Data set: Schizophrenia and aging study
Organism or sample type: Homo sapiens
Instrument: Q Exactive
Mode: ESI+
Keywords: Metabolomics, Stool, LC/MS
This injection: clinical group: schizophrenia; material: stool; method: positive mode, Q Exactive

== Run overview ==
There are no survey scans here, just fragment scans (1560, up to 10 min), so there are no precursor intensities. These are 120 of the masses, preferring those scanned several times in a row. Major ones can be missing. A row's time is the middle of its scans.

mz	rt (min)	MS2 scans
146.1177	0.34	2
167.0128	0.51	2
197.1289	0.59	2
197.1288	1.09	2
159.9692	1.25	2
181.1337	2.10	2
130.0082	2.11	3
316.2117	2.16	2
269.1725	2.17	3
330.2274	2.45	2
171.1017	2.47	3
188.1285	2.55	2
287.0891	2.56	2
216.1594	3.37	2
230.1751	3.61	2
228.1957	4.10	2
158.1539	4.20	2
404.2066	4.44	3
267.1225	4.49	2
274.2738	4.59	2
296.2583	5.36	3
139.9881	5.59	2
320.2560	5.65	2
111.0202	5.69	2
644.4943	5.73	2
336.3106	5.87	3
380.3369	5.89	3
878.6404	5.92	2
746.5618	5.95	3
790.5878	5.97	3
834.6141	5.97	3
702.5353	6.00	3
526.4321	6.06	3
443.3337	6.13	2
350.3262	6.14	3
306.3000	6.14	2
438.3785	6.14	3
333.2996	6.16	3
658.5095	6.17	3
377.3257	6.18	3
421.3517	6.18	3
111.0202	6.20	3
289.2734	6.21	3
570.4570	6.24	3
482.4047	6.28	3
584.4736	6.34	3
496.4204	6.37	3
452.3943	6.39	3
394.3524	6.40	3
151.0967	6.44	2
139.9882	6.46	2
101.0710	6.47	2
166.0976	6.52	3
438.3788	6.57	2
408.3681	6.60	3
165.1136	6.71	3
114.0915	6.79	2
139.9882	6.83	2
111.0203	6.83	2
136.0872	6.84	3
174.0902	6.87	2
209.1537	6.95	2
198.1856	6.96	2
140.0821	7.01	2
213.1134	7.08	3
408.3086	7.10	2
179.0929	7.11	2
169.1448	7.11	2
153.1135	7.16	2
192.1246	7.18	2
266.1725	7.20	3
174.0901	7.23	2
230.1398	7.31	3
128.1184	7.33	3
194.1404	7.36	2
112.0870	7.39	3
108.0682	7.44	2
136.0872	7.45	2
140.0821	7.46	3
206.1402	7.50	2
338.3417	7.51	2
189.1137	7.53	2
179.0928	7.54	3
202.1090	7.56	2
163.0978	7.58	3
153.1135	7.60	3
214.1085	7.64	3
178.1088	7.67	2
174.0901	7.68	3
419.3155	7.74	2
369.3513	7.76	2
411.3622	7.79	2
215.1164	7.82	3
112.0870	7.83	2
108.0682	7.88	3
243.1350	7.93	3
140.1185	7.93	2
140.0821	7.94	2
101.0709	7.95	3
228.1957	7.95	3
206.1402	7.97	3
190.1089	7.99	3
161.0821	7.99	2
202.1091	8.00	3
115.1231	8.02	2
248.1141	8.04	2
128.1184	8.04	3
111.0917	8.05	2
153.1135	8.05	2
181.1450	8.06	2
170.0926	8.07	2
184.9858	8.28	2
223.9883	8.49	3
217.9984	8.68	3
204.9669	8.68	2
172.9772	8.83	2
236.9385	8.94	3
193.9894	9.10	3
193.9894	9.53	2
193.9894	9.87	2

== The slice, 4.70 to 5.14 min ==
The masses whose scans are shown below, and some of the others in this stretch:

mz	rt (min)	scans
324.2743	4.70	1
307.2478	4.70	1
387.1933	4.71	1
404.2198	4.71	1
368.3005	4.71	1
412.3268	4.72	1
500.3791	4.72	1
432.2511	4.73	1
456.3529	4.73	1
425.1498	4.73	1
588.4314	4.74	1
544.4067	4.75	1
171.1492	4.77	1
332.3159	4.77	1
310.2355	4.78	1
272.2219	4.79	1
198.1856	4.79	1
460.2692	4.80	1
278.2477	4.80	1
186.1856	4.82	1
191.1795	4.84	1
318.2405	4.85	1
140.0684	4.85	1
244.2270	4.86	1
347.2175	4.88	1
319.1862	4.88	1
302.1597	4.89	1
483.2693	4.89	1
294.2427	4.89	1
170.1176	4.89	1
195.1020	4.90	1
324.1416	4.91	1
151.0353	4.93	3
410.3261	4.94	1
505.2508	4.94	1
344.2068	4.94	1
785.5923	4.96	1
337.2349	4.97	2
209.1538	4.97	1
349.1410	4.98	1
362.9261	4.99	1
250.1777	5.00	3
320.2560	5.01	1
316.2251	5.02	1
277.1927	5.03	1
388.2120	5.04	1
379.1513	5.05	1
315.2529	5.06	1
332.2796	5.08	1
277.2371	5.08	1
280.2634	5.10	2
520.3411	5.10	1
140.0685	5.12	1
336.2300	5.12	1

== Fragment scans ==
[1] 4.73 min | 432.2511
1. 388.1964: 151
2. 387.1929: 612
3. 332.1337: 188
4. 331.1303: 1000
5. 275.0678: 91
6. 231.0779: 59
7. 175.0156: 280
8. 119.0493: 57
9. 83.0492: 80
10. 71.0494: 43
Neutral losses: C2H7N to 387.1929. Small ions: 83.0492 C5H7O+. Ranked ion formulas (unconfirmed): C21H39NO6P+ 0.18. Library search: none.

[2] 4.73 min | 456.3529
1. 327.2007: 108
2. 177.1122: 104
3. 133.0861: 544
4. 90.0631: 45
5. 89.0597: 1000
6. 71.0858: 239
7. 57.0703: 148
Ion C22H50NO8+, likely [M+NH4]+ of C22H46O8; structure open. Confidence 1.00.
Peak formulas, by exact mass:
- 57.0703: C4H9+
- 71.0858: C5H11+
- 89.0597: C4H9O2+
- 133.0861: C6H13O3+
- 177.1122: C8H17O4+
- 327.2007: C14H31O8+ (C8H19N lost)
Chance of each structure for C22H46O8 [M+NH4]+:
- CCCCCCCCOCCOCCOCCOCCOCCOCCOCCO (47%)
- CCCCC(CC)COCCOCCOCCOCCOCCOCCOCCO (9%)
- not listed (44%)

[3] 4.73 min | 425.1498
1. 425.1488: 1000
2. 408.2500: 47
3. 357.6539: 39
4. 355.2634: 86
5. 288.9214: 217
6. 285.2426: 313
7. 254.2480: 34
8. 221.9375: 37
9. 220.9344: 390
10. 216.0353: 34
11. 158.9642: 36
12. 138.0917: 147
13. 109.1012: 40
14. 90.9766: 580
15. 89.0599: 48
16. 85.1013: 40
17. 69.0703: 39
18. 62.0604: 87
Small ions: 138.0917 C8H12NO+, 109.1012 C8H13+, 89.0599 C4H9O2+, 85.1013 C6H13+, 69.0703 C5H9+, 62.0604 C2H8NO+. Formula: undetermined. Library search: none.

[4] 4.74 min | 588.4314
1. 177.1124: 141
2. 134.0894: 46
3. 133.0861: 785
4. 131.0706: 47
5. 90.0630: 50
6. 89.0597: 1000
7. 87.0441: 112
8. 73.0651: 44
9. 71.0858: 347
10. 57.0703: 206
Ion C28H62NO11+, likely [M+NH4]+ of C28H58O11; structure open. Confidence 0.97. Class: Organooxygen compounds.
Peak formulas, by exact mass:
- 57.0703: C4H9+
- 71.0858: C5H11+
- 73.0651: C4H9O+
- 87.0441: C4H7O2+
- 89.0597: C4H9O2+
- 131.0706: C6H11O3+
- 133.0861: C6H13O3+
- 177.1124: C8H17O4+
Chance of each structure for C28H58O11 [M+NH4]+:
- CCCCCCCCOCCOCCOCCOCCOCCOCCOCCOCCOCCOCCO (50%)
- CCCCC(CC)COCCOCCOCCOCCOCCOCCOCCOCCOCCOCCO (6%)
- not listed (44%)

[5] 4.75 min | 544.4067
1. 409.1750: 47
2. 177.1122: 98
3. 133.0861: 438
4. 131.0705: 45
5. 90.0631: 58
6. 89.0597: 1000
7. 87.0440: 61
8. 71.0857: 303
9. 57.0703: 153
[M+NH4]+ of C26H54O10; best candidate, uncertain: CCCCCCCCOCCOCCOCCOCCOCCOCCOCCOCCOCCO. Confidence 0.57. Class: Organooxygen compounds.
Peak formulas, by exact mass:
- 57.0703: C4H9+
- 71.0857: C5H11+
- 87.0440: C4H7O2+
- 89.0597: C4H9O2+
- 131.0705: C6H11O3+
- 133.0861: C6H13O3+
- 177.1122: C8H17O4+
Chance of each structure for C26H54O10 [M+NH4]+:
- CCCCCCCCOCCOCCOCCOCCOCCOCCOCCOCCOCCO (57%)
- CCCCC(CC)COCCOCCOCCOCCOCCOCCOCCOCCOCCO (7%)
- not listed (36%)

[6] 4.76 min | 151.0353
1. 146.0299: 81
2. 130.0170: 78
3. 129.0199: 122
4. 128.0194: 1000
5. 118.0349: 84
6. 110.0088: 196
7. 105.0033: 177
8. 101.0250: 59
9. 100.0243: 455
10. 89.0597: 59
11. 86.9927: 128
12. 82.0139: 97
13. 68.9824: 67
Reads as magnesium adduct ion (MgC5H7N2O2+). Confidence 0.79.

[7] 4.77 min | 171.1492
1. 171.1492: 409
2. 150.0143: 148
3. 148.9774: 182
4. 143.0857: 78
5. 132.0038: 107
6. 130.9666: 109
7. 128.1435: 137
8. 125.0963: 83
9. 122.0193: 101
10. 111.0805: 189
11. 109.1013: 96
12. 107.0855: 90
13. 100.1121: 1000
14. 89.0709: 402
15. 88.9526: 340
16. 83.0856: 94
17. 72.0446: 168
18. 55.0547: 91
Ion C9H19N2O+, likely [M+H]+ of C9H18N2O; structure open. Confidence 0.83.
Peak formulas, by exact mass:
- 55.0547: C4H7+ (C5H12N2O lost)
- 72.0446: C3H6NO+ (C6H13N lost)
- 83.0856: C6H11+ (C3H8N2O lost)
- 89.0709: C3H9N2O+ (C6H10 lost)
- 100.1121: C6H14N+ (C3H5NO lost)
- 107.0855: C8H11+
- 109.1013: C8H13+ (CH6N2O lost)
- 111.0805: C7H11O+ (C2H8N2 lost)
- 125.0963: C8H13O+ (CH6N2 lost)
- 128.1435: C8H18N+ (HNCO lost)
- 171.1492: C9H19N2O+ (precursor)

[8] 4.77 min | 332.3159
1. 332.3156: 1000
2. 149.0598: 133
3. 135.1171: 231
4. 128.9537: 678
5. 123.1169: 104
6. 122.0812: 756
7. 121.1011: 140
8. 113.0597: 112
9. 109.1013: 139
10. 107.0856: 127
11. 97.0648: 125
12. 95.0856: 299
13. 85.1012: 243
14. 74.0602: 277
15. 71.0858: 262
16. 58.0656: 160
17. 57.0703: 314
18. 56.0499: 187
Ion formula probably C19H42NO3+. This scan alone may not settle the call. Confidence 0.88.
Peak formulas, by exact mass:
- 56.0499: C3H6N+
- 57.0703: C4H9+
- 58.0656: C3H8N+
- 71.0858: C5H11+
- 74.0602: C3H8NO+
- 85.1012: C6H13+
- 95.0856: C7H11+
- 97.0648: C6H9O+
- 107.0856: C8H11+
- 109.1013: C8H13+
- 113.0597: C6H9O2+
- 121.1011: C9H13+
- 122.0812: C4H12NO3+
- 123.1169: C9H15+
- 135.1171: C10H15+
- 332.3156: C19H42NO3+ (precursor)
Chance of each structure for C19H38O3 [M+NH4]+:
- Methyl 12-hydroxyoctadecanoate, CCCCCCC(O)CCCCCCCCCCC(=O)OC (4%)
- methyl 10-hydroxyoctadecanoate, CCCCCCCCC(O)CCCCCCCCC(=O)OC (4%)
- methyl 13-hydroxyoctadecanoate, CCCCCC(O)CCCCCCCCCCCC(=O)OC (3%)
- not listed (89%)

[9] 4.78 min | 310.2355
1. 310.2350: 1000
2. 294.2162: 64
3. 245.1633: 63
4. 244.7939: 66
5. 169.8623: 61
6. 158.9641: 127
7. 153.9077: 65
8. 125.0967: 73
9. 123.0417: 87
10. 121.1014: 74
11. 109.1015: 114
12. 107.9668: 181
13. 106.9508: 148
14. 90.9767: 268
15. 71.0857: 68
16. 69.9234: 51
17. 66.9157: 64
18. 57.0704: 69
Ion formula C16H33NNaO3+; adduct and structure open. This ion alone may not settle the call.

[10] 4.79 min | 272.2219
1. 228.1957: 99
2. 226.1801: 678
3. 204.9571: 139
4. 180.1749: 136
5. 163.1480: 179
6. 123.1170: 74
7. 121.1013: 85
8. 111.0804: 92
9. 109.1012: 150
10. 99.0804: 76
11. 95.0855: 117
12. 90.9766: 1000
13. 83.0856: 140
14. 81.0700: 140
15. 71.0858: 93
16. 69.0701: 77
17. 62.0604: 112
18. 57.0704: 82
Ion C15H30NO3+, likely [M+H]+ of C15H29NO3; structure open. Confidence 0.80.
Peak formulas, by exact mass:
- 57.0704: C4H9+
- 62.0604: C2H8NO+
- 69.0701: C5H9+
- 71.0858: C5H11+
- 81.0700: C6H9+ (C9H21NO3 lost)
- 83.0856: C6H11+ (C9H19NO3 lost)
- 95.0855: C7H11+ (C8H19NO3 lost)
- 99.0804: C6H11O+ (C9H19NO2 lost)
- 109.1012: C8H13+ (C7H17NO3 lost)
- 111.0804: C7H11O+ (C8H19NO2 lost)
- 121.1013: C9H13+
- 123.1170: C9H15+ (C6H15NO3 lost)
- 163.1480: C12H19+
- 180.1749: C12H22N+ (C3H8O3 lost)
- 226.1801: C13H24NO2+ (C2H6O lost)
- 228.1957: C13H26NO2+ (C2H4O lost)

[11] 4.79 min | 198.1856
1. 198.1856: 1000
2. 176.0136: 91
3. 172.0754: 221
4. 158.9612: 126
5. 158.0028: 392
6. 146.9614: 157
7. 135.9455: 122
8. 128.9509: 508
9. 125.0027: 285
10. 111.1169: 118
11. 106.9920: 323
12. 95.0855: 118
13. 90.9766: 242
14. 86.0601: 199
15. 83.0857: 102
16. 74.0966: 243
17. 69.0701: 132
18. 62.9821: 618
Ion formula C12H24NO+; adduct and structure open. This scan alone may not settle the call. Much of the strong signal is not assigned to this ion.

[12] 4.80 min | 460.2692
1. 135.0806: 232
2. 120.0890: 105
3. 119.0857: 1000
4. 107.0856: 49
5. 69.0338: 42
Small ions: 135.0806 C9H11O+, 119.0857 C9H11+. Formula: undetermined. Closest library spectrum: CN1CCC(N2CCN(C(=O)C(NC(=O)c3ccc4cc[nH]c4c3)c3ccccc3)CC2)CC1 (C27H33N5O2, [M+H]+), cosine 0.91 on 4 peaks; too weak to name it.

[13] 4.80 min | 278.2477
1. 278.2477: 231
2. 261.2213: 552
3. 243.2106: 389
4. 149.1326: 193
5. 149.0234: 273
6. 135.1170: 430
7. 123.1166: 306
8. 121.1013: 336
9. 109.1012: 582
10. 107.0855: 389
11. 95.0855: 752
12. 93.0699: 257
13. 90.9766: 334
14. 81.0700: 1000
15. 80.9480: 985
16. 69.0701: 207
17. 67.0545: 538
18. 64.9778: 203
Ion formula C18H32NO+; adduct and structure open. Confidence 0.96.
Peak formulas, by exact mass:
- 67.0545: C5H7+
- 69.0701: C5H9+
- 81.0700: C6H9+ (C12H23NO lost)
- 93.0699: C7H9+ (C11H23NO lost)
- 95.0855: C7H11+ (C11H21NO lost)
- 107.0855: C8H11+ (C10H21NO lost)
- 109.1012: C8H13+ (C10H19NO lost)
- 121.1013: C9H13+ (C9H19NO lost)
- 123.1166: C9H15+ (C9H17NO lost)
- 135.1170: C10H15+ (C8H17NO lost)
- 149.1326: C11H17+ (C7H15NO lost)
- 243.2106: C18H27+ (H2O + NH3 lost)
- 261.2213: C18H29O+ (NH3 lost)
- 278.2477: C18H32NO+ (precursor)

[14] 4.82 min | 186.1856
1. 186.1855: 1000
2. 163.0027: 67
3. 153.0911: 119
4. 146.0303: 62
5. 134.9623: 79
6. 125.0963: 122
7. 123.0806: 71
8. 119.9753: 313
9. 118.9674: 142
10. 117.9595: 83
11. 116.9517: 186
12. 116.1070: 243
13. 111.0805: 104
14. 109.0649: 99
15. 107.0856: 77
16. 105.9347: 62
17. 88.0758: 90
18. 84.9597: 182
Ion C11H24NO+, likely [M+H]+ of C11H23NO; structure open.

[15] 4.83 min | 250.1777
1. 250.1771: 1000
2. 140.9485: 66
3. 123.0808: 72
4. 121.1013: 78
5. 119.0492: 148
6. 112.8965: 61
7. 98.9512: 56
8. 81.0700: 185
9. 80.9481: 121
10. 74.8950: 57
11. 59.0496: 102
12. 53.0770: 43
Ion formula C13H25NNaO2+; adduct and structure open. This ion alone may not settle the call.

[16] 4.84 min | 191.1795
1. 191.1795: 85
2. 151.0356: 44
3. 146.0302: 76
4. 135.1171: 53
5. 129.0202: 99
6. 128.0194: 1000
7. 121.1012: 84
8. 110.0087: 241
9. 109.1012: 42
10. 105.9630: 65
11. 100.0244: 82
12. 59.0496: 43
Ion formula probably C14H23+. This scan alone may not settle the call. Much of the strong signal is not assigned to this ion.

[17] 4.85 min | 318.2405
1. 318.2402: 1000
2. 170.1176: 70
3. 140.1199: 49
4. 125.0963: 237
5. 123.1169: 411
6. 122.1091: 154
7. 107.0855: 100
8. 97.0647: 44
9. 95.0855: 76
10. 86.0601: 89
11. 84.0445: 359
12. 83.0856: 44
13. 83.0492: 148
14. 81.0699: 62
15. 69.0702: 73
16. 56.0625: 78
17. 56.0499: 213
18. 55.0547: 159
Small ions: 170.1176 C9H16NO2+, 125.0963 C8H13O+, 123.1169 C9H15+, 107.0855 C8H11+, 97.0647 C6H9O+, 95.0855 C7H11+, 86.0601 C4H8NO+, 84.0445 C4H6NO+, 83.0856 C6H11+, 83.0492 C5H7O+, 81.0699 C6H9+, 69.0702 C5H9+, 56.0499 C3H6N+, 55.0547 C4H7+. Often a marker: 84.0445 (glutamate or glutamine fragment); isomers are possible. Formula: undetermined. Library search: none.

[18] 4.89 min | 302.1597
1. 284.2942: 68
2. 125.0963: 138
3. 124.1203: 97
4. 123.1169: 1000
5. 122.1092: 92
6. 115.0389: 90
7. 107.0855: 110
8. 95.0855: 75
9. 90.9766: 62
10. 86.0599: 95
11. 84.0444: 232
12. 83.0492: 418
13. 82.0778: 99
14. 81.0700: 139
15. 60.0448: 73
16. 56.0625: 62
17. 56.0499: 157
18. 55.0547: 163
Ion formula C14H24NO6+; adduct and structure open. Confidence 0.96.
Peak formulas, by exact mass:
- 55.0547: C4H7+
- 56.0499: C3H6N+
- 60.0448: C2H6NO+
- 81.0700: C6H9+
- 83.0492: C5H7O+
- 84.0444: C4H6NO+
- 86.0599: C4H8NO+
- 95.0855: C7H11+
- 107.0855: C8H11+ (C6H13NO6 lost)
- 115.0389: C5H7O3+ (C9H17NO3 lost)
- 123.1169: C9H15+ (C5H9NO6 lost)
- 125.0963: C8H13O+ (C6H11NO5 lost)

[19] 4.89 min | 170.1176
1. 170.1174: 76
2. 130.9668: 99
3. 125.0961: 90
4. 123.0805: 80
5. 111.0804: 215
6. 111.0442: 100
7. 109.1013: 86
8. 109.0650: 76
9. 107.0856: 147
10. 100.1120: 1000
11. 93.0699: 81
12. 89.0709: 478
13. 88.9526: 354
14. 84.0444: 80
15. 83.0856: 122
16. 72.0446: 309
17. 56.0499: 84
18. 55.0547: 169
Ion formula C9H16NO2+; adduct and structure open. Confidence 0.93.
Peak formulas, by exact mass:
- 55.0547: C4H7+ (C5H9NO2 lost)
- 56.0499: C3H6N+ (C6H10O2 lost)
- 72.0446: C3H6NO+ (C6H10O lost)
- 83.0856: C6H11+ (C3H5NO2 lost)
- 84.0444: C4H6NO+ (C5H10O lost)
- 93.0699: C7H9+ (C2H7NO2 lost)
- 100.1120: C6H14N+ (C3H2O2 lost)
- 107.0856: C8H11+ (CH5NO2 lost)
- 109.0650: C7H9O+ (C2H7NO lost)
- 109.1013: C8H13+ (CH3NO2 lost)
- 111.0442: C6H7O2+ (C3H9N lost)
- 111.0804: C7H11O+ (C2H5NO lost)
- 123.0805: C8H11O+ (CH5NO lost)
- 125.0961: C8H13O+ (CH3NO lost)
- 170.1174: C9H16NO2+ (precursor)

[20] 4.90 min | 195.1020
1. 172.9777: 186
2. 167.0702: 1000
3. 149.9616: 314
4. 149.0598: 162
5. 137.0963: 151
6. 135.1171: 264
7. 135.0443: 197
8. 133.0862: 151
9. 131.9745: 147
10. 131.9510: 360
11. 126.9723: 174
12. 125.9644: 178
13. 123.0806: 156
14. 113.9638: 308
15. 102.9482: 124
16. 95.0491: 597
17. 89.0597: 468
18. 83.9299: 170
Ion C11H15O3+, likely [M+H]+ of C11H14O3; structure open. Confidence 0.97.
Peak formulas, by exact mass:
- 95.0491: C6H7O+ (C5H8O2 lost)
- 123.0806: C8H11O+ (C3H4O2 lost)
- 135.0443: C8H7O2+ (C3H8O lost)
- 137.0963: C9H13O+ (C2H2O2 lost)
- 149.0598: C9H9O2+ (C2H6O lost)
- 167.0702: C9H11O3+ (C2H4 lost)
Chance of each structure for C11H14O3 [M+H]+:
- Ethyl 4-ethoxybenzoate, CCOC(=O)c1ccc(OCC)cc1 (41%)
- not listed (59%)

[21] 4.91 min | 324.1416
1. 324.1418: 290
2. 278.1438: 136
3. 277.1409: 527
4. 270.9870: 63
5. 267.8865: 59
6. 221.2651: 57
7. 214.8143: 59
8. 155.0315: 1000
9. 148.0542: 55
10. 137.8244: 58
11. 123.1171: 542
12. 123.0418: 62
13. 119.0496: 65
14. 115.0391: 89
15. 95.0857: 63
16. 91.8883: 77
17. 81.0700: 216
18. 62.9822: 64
Ion C14H23NNaO6+, likely [M+Na]+ of C14H23NO6; structure open. Confidence 0.93. Class: Fatty Acyls.
Peak formulas, by exact mass:
- 81.0700: C6H9+
- 95.0857: C7H11+
- 115.0391: C5H7O3+
- 119.0496: C8H7O+
- 123.0418: C5H8NaO2+
- 123.1171: C9H15+
- 155.0315: C5H8NaO4+ (C9H15NO2 lost)
- 324.1418: C14H23NNaO6+ (precursor)

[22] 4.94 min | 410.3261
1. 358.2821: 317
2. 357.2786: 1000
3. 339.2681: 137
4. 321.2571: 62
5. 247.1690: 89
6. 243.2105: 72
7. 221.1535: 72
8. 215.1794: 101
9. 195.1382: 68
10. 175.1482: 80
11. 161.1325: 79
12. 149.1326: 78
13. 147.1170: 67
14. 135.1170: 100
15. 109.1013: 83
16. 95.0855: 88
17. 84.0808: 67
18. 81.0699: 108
Ion formula C24H44NO4+; adduct and structure open. Confidence 1.00. Class: Steroids and steroid derivatives.
Peak formulas, by exact mass:
- 81.0699: C6H9+
- 95.0855: C7H11+
- 109.1013: C8H13+
- 135.1170: C10H15+
- 147.1170: C11H15+
- 149.1326: C11H17+
- 161.1325: C12H17+
- 175.1482: C13H19+
- 195.1382: C12H19O2+
- 215.1794: C16H23+
- 221.1535: C14H21O2+ (C10H23NO2 lost)
- 321.2571: C24H33+
- 339.2681: C24H35O+
- 357.2786: C24H37O2+ (2 H2O + NH3 lost)

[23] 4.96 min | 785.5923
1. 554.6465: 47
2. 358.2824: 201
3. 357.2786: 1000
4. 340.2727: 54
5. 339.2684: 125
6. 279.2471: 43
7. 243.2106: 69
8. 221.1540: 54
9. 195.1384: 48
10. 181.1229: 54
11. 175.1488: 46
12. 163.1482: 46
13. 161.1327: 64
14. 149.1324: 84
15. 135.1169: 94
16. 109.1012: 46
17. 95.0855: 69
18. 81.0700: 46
Ion formula C48H81O8+; adduct and structure open. Confidence 1.00.
Peak formulas, by exact mass:
- 81.0700: C6H9+
- 95.0855: C7H11+
- 109.1012: C8H13+
- 135.1169: C10H15+
- 149.1324: C11H17+
- 161.1327: C12H17+
- 163.1482: C12H19+
- 175.1488: C13H19+
- 181.1229: C11H17O2+
- 195.1384: C12H19O2+
- 221.1540: C14H21O2+
- 243.2106: C18H27+
- 339.2684: C24H35O+
- 357.2786: C24H37O2+

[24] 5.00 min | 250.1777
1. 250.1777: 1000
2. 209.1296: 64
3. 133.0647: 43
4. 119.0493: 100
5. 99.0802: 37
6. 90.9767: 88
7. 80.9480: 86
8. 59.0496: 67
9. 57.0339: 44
Ion formula C13H25NNaO2+; adduct and structure open. This ion alone may not settle the call.

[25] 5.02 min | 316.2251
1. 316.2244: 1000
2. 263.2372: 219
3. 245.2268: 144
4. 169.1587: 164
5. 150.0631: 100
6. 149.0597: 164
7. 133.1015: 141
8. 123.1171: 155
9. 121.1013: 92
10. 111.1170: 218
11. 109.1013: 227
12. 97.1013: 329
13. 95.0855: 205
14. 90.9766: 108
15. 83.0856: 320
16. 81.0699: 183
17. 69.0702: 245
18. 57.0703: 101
Ion formula C18H31NNaO2+; adduct and structure open. This ion alone may not settle the call. Confidence 0.92.
Peak formulas, by exact mass:
- 57.0703: C4H9+
- 69.0702: C5H9+
- 81.0699: C6H9+
- 83.0856: C6H11+
- 95.0855: C7H11+
- 97.1013: C7H13+
- 109.1013: C8H13+
- 111.1170: C8H15+
- 121.1013: C9H13+ (C9H18NNaO2 lost)
- 123.1171: C9H15+ (C9H16NNaO2 lost)
- 133.1015: C10H13+ (C8H18NNaO2 lost)
- 149.0597: C9H9O2+
- 169.1587: C11H21O+ (C7H10NNaO lost)
- 245.2268: C18H29+ (H2NNaO2 lost)
- 263.2372: C18H31O+ (NNaO lost)
- 316.2244: C18H31NNaO2+ (precursor)

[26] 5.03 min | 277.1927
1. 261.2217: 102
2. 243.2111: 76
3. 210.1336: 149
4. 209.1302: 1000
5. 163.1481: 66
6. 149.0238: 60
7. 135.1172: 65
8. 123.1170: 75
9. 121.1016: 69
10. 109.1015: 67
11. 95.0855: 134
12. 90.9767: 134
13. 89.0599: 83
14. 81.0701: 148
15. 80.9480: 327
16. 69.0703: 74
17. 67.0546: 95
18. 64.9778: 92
Neutral losses: C5H8 to 209.1302. Small ions: 163.1481 C12H19+, 135.1172 C10H15+, 123.1170 C9H15+, 121.1016 C9H13+, 109.1015 C8H13+, 95.0855 C7H11+, 89.0599 C4H9O2+, 81.0701 C6H9+, 69.0703 C5H9+, 67.0546 C5H7+. Formula: undetermined. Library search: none.

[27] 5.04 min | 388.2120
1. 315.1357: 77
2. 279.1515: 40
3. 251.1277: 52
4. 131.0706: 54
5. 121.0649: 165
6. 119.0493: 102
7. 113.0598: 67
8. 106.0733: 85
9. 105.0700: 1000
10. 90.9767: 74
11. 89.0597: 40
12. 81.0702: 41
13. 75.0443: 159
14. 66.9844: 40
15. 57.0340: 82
Small ions: 131.0706 C6H11O3+, 121.0649 C8H9O+, 113.0598 C6H9O2+, 105.0700 C8H9+, 75.0443 C3H7O2+, 57.0340 C3H5O+. Formula: undetermined. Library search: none.

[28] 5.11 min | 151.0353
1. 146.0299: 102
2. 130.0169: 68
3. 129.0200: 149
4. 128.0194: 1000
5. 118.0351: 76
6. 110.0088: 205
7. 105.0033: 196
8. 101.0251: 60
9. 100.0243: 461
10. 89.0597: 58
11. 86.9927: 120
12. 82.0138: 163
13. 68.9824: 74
Reads as magnesium adduct ion (MgC5H7N2O2+). Confidence 0.79.

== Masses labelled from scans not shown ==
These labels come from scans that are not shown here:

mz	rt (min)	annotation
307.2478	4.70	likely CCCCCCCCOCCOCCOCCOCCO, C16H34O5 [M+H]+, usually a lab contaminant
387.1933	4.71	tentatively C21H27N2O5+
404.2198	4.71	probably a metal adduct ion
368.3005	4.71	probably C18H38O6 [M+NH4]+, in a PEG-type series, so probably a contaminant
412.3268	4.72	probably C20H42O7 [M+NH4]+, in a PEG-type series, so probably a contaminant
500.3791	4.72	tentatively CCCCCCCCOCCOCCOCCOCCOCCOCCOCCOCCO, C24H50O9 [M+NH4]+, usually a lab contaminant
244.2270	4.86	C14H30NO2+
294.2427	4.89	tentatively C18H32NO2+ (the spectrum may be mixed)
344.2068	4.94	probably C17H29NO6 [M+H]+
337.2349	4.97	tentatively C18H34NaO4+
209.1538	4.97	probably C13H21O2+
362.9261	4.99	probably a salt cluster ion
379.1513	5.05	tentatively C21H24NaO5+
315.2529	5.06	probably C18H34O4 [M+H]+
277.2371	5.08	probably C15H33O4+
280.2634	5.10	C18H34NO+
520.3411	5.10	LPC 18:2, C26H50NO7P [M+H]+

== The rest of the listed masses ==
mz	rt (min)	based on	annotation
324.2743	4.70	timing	probably [M+NH4]+ of the molecule that gives 307.2478 (likely CCCCCCCCOCCOCCOCCOCCO), usually a lab contaminant
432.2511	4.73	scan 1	not assigned
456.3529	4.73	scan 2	probably C22H46O8 [M+NH4]+, in a PEG-type series, so probably a contaminant
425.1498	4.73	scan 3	not assigned
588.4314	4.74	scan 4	probably C28H58O11 [M+NH4]+, in a PEG-type series, so probably a contaminant
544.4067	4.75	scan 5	tentatively CCCCCCCCOCCOCCOCCOCCOCCOCCOCCOCCOCCO, C26H54O10 [M+NH4]+, usually a lab contaminant
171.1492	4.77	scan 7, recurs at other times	probably C9H18N2O [M+H]+ (perhaps background, or a peak's tail)
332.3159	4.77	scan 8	tentatively C19H42NO3+
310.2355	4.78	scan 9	probably C16H33NNaO3+
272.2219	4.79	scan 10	probably C15H29NO3 [M+H]+
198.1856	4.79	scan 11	probably C12H24NO+ (the spectrum may be mixed)
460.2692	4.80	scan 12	not assigned
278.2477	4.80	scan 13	C18H32NO+
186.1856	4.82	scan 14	probably C11H23NO [M+H]+
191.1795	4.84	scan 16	tentatively C14H23+ (the spectrum may be mixed)
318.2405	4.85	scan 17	not assigned
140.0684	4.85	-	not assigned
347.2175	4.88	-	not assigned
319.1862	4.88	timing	probably [M+NH4]+ of the molecule that gives 324.1416 (C14H23NO6)
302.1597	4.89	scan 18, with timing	probably [M+H]+ of the molecule that gives 324.1416 (C14H23NO6)
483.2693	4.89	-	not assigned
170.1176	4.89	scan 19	C9H16NO2+
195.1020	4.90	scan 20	probably C11H14O3 [M+H]+
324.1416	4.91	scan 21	probably C14H23NO6 [M+Na]+
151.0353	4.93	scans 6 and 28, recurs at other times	probably a magnesium adduct ion (perhaps background, or a peak's tail)
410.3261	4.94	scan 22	C24H44NO4+
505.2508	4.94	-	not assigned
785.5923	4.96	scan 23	C48H81O8+
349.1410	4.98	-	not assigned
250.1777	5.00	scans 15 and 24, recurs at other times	probably C13H25NNaO2+ (perhaps background, or a peak's tail)
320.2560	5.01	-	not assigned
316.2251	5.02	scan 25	probably C18H31NNaO2+
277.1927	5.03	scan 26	not assigned
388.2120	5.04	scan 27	not assigned
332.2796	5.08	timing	probably [M+NH4]+ of the molecule that gives 315.2529 (C18H34O4)
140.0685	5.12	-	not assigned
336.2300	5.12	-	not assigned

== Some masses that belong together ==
- At 4.70 min, 2 masses probably come from one molecule, likely CCCCCCCCOCCOCCOCCOCCO (C16H34O5), usually a lab contaminant: 307.2478 [M+H]+ and 324.2743 [M+NH4]+.
- At 4.91 min, 3 masses probably come from one molecule, C14H23NO6: 324.1416 [M+Na]+, 302.1597 [M+H]+ and 319.1862 [M+NH4]+.
- At 5.06 min, 2 masses probably come from one molecule, C18H34O4: 315.2529 [M+H]+ and 332.2796 [M+NH4]+.